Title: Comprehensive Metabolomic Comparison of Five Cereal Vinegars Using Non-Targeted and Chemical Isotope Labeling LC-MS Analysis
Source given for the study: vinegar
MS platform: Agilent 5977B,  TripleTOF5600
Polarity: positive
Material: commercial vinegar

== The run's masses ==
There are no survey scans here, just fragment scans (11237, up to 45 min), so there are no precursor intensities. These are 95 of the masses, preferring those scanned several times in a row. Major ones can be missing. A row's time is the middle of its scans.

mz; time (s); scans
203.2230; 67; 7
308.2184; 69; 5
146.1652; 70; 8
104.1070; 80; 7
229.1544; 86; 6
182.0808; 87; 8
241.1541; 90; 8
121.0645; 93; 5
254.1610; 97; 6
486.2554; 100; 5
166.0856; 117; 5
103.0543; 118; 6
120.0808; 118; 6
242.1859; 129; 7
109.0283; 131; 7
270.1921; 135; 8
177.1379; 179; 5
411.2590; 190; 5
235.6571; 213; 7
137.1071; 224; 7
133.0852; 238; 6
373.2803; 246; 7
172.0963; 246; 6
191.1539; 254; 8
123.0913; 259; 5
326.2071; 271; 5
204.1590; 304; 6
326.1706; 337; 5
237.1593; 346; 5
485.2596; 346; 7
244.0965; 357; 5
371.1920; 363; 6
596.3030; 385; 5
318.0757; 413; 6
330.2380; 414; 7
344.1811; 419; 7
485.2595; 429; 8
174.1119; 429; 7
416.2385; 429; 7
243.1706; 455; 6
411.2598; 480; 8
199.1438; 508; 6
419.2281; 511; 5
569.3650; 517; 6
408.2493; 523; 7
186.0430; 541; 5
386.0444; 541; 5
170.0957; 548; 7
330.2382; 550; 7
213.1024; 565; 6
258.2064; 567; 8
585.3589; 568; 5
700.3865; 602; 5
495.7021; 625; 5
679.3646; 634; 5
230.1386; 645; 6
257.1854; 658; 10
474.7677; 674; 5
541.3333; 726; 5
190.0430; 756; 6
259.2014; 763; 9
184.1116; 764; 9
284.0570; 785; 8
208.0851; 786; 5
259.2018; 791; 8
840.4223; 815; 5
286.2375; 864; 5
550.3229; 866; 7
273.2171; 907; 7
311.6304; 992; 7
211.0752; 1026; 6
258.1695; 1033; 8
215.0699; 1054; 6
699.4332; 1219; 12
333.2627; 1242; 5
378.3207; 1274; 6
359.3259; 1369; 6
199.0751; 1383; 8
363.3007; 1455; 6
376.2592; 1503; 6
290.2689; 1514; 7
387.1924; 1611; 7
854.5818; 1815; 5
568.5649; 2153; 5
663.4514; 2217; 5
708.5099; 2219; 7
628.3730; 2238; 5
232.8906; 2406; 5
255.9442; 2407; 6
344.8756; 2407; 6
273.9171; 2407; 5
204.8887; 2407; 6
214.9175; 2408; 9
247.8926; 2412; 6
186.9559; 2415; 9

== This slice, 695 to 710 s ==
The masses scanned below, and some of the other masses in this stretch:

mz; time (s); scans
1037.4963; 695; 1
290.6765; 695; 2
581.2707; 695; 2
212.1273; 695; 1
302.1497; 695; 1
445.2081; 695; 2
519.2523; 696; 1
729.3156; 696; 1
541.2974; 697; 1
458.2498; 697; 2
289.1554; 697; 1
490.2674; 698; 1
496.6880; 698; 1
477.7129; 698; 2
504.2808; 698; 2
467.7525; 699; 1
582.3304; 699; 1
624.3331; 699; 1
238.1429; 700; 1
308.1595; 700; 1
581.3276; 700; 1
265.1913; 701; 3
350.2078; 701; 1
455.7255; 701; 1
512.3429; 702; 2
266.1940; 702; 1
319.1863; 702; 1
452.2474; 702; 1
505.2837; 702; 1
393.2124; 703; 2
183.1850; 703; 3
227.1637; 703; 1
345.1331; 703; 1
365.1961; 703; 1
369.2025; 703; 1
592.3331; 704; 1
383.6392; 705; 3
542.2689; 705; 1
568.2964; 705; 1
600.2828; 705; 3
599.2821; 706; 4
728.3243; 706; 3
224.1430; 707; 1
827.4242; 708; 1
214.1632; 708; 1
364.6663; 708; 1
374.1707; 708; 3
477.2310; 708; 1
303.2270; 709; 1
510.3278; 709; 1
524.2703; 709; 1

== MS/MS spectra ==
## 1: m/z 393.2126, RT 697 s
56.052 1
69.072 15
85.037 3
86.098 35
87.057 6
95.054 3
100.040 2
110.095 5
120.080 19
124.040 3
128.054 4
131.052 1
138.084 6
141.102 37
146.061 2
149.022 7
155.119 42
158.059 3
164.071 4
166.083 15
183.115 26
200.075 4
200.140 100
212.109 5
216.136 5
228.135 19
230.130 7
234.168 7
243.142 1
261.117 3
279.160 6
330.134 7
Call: Likely formula C19H28N4O5 ([M+H]+, ion C19H29N4O5+). Confidence 0.97. Likely class: Polypeptides.
Ranked candidates for C19H28N4O5 [M+H]+: Asn-Ile-Phe, CCC(C)C(NC(=O)C(N)CC(N)=O)C(=O)NC(Cc1ccccc1)C(=O)O, p=6% | Asn-Leu-Phe, CC(C)CC(NC(=O)C(N)CC(N)=O)C(=O)NC(Cc1ccccc1)C(=O)O, p=5% | not listed, p=89%
Annotated peaks: 120.080 = C8H10N+ | 141.102 = C7H13N2O+ | 155.119 = C8H15N2O+ | 166.083 = C4H12N3O4+ | 200.140 = C9H18N3O2+ | 228.135 = C10H18N3O3+ | 230.130 = C13H16N3O+

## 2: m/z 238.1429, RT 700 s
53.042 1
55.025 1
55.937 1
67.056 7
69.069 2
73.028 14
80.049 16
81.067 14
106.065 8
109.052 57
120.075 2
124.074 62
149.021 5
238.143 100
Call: Fragments with one fitting formula: 106.065 C7H8N+, 80.049 C5H6N+, 73.028 C3H5O2+.

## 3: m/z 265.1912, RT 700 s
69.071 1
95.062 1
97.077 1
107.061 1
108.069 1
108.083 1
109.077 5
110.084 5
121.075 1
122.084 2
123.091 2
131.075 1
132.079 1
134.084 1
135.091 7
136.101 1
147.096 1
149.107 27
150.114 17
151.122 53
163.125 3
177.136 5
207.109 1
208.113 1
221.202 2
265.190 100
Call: Ion formula C15H25N2O2+; adduct and structure open. Confidence 1.00. Likely class: Carboxylic acids and derivatives.
Annotated peaks: 109.077 = C6H9N2+ | 135.091 = C8H11N2+ | 149.107 = C9H13N2+ | 151.122 = C9H15N2+ | 265.190 = C15H25N2O2+ precursor

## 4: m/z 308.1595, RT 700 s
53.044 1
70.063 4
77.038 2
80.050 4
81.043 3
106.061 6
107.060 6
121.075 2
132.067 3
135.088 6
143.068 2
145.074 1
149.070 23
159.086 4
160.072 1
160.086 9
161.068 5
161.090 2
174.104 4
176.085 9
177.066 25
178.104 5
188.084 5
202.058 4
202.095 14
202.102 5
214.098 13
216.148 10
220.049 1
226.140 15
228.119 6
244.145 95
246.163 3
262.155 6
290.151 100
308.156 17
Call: Formula only (level 4): C15H21N3O4, [M+H]+.
Annotated peaks: 107.060 = C6H7N2+ | 149.070 = C8H9N2O+ | 160.086 = C9H10N3+ | 177.066 = C9H9N2O2+ | 214.098 = C12H12N3O+ | 244.145 = C14H18N3O+ (loss of CH2O2 + H2O) | 262.155 = C14H20N3O2+ (loss of CH2O2) | 290.151 = C15H20N3O3+ (loss of H2O)

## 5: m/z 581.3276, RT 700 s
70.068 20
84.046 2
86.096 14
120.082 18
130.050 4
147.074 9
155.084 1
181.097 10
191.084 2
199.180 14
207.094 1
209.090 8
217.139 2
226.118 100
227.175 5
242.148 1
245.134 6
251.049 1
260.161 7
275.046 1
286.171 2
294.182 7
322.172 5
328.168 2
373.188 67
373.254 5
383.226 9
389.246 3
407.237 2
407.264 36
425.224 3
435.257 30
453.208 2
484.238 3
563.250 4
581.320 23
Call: Fragments with one fitting formula: 120.082 C8H10N+, 86.096 C5H12N+. Commonly read as 120.082 (phenylalanine immonium), though other structures fit.

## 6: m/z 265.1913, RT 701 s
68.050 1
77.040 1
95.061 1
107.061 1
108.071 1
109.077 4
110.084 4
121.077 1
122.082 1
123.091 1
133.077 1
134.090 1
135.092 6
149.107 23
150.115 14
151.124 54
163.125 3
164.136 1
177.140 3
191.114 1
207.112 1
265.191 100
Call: Ion formula C15H25N2O2+; adduct and structure open. Confidence 1.00. Likely class: Carboxylic acids and derivatives.
Annotated peaks: 109.077 = C6H9N2+ | 135.092 = C8H11N2+ | 149.107 = C9H13N2+ | 150.115 = C9H14N2+• | 151.124 = C9H15N2+ | 177.140 = C11H17N2+ (loss of C4H8O2) | 265.191 = C15H25N2O2+ precursor

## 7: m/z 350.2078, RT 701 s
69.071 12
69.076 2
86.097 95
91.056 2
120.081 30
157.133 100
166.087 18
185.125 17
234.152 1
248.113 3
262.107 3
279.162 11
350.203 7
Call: Likely formula C18H27N3O4 ([M+H]+, ion C18H28N3O4+). Confidence 0.98. Likely class: Polypeptides.
Ranked candidates for C18H27N3O4 [M+H]+: Ile-Ala-Phe, CCC(C)C(N)C(=O)NC(C)C(=O)NC(Cc1ccccc1)C(=O)O, p=61% | Leu-Ala-Phe, CC(C)CC(N)C(=O)NC(C)C(=O)NC(Cc1ccccc1)C(=O)O, p=6% | not listed, p=33%
Annotated peaks: 69.071 = C5H9+ | 86.097 = C5H12N+ | 120.081 = C8H10N+ | 157.133 = C8H17N2O+ | 166.087 = C9H12NO2+

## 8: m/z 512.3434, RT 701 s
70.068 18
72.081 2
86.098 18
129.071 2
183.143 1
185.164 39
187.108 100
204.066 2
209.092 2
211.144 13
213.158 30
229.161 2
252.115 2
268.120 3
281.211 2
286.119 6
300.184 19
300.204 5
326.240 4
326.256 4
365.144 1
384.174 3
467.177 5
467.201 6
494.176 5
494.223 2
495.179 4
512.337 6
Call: Likely formula C25H45N5O6 ([M+H]+, ion C25H46N5O6+). Confidence 0.96. Likely class: Polypeptides.
Annotated peaks: 86.098 = C5H12N+ | 187.108 = C8H15N2O3+ | 211.144 = C11H19N2O2+ | 300.204 = C13H26N5O3+ | 326.240 = C12H32N5O5+

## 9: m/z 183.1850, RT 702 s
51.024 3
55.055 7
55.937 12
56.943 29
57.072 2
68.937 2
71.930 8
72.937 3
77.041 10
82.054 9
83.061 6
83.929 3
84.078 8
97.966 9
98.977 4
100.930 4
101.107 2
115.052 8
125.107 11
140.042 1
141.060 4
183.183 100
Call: Fragments with one fitting formula: 125.107 C7H13N2+, 101.107 C5H13N2+, 83.061 C4H7N2+, 55.055 C4H7+.

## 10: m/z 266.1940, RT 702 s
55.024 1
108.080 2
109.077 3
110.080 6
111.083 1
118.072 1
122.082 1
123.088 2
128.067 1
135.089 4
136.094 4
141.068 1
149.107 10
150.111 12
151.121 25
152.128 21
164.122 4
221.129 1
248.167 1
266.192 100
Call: Ion formula C15H25N2O2+; adduct and structure open. What was isolated is the M+1 isotope of that ion.

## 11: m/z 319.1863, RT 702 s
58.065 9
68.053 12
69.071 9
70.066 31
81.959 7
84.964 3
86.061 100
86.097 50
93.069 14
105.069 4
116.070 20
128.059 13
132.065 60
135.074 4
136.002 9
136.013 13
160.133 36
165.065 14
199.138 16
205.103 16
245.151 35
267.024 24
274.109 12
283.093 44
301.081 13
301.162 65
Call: Fragments with one fitting formula: 132.065 C5H10NO3+, 86.097 C5H12N+, 86.061 C4H8NO+, 58.065 C3H8N+. Commonly read as 86.097 (leucine or isoleucine immonium), though other structures fit.

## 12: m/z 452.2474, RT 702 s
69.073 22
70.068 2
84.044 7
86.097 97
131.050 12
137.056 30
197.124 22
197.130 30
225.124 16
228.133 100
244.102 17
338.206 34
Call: Fragments with one fitting formula: 86.097 C5H12N+, 84.044 C4H6NO+. Commonly read as 86.097 (leucine or isoleucine immonium), though other structures fit.

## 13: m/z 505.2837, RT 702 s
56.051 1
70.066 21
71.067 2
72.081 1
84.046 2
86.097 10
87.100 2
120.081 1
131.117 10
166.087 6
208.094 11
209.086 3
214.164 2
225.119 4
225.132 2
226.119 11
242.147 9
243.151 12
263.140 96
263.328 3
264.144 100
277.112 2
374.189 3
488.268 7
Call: Likely formula C25H37N5O6 ([M+H]+, ion C25H38N5O6+). What was isolated is the M+1 isotope of that ion. Confidence 0.89.

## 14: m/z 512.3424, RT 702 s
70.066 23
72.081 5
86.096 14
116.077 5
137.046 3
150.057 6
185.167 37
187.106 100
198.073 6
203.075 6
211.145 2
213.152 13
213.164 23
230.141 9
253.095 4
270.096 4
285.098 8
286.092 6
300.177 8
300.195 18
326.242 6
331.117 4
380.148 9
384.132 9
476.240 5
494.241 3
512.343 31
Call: Likely formula C25H45N5O6 ([M+H]+, ion C25H46N5O6+). Confidence 0.95. Likely class: Polypeptides.
Annotated peaks: 70.066 = C4H8N+ | 72.081 = C4H10N+ | 86.096 = C5H12N+ | 198.073 = C4H12N3O6+ | 213.152 = C15H19N+• | 213.164 = C16H21+ | 326.242 = C12H32N5O5+ | 512.343 = C25H46N5O6+ precursor

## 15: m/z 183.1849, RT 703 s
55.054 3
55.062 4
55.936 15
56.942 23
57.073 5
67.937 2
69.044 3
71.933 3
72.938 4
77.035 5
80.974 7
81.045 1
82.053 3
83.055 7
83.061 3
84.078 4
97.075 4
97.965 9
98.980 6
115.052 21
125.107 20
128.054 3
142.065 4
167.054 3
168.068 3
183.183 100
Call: Fragments with one fitting formula: 125.107 C7H13N2+, 83.061 C4H7N2+, 69.044 C3H5N2+, 55.054 C4H7+.

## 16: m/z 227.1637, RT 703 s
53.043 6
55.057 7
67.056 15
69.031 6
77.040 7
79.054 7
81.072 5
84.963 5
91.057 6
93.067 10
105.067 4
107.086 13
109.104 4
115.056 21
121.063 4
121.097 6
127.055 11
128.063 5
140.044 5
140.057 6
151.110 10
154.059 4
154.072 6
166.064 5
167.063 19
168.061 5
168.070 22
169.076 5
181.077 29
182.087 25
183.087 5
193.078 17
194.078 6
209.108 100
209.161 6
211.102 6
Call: Ion formula probably C13H23O3+. Much of the strong signal is not assigned to this ion.

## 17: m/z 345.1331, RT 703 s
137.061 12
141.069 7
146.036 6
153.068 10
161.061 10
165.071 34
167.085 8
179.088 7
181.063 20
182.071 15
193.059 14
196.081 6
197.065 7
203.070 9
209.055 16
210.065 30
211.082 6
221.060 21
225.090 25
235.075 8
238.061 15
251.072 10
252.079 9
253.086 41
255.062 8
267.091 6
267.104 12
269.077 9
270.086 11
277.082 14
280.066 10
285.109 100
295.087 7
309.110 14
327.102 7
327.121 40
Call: Ion formula probably C19H21O6+. A better scan would help confirm this.

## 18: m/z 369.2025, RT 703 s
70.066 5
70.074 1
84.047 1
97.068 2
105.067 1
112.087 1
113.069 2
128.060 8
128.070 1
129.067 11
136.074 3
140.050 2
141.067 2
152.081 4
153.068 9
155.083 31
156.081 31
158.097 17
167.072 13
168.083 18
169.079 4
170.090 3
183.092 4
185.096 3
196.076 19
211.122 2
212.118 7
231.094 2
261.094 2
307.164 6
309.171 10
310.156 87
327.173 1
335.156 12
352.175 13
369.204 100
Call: Ion formula probably C19H25N6O2+. Confidence 0.51.
Annotated peaks: 70.066 = C4H8N+ | 152.081 = C7H10N3O+ | 156.081 = C11H10N+ | 158.097 = C11H12N+ | 167.072 = C12H9N+• | 183.092 = C12H11N2+ | 196.076 = C13H10NO+ | 212.118 = C13H14N3+ | 309.171 = C18H21N4O+ (loss of CH4N2O) | 310.156 = C18H20N3O2+ (loss of CH5N3) | 352.175 = C19H22N5O2+ (loss of NH3) | 369.204 = C19H25N6O2+ precursor

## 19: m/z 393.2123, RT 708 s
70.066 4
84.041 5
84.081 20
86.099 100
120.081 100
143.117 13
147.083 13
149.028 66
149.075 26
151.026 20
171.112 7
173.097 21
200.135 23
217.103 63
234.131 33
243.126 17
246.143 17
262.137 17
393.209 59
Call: Ion formula C19H29N4O5+; adduct and structure open. A better scan would help confirm this.

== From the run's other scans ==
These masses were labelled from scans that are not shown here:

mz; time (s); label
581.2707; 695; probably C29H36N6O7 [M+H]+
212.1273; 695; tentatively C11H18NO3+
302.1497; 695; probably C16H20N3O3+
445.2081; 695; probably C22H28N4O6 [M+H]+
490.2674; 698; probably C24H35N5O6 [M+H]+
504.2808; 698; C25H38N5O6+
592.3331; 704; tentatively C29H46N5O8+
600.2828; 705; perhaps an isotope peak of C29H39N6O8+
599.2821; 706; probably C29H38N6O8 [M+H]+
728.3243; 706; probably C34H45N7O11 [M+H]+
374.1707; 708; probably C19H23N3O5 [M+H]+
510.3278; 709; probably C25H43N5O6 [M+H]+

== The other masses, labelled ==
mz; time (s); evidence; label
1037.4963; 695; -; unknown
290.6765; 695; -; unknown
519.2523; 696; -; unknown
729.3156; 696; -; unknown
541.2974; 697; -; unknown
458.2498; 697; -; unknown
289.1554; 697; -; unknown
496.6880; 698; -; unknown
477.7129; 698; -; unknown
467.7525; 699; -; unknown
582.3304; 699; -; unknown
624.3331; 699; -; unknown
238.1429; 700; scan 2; unknown
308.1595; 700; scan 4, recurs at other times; probably C15H21N3O4 [M+H]+ (perhaps background, or a peak's tail)
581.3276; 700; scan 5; unknown
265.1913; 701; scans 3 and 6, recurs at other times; C15H25N2O2+ (perhaps background, or a peak's tail)
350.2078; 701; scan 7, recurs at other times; probably C18H27N3O4 [M+H]+ (perhaps background, or a peak's tail)
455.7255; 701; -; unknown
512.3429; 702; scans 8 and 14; probably C25H45N5O6 [M+H]+
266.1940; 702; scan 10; perhaps an isotope peak of C15H25N2O2+
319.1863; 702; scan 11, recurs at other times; unknown (perhaps background, or a peak's tail)
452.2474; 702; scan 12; unknown
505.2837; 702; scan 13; perhaps an isotope peak of C25H38N5O6+
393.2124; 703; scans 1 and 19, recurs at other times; probably C19H28N4O5 [M+H]+ (perhaps background, or a peak's tail)
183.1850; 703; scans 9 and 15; unknown
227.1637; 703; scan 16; tentatively C13H23O3+ (the spectrum may be mixed)
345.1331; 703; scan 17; tentatively C19H21O6+
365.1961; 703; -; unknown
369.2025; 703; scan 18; tentatively C19H25N6O2+
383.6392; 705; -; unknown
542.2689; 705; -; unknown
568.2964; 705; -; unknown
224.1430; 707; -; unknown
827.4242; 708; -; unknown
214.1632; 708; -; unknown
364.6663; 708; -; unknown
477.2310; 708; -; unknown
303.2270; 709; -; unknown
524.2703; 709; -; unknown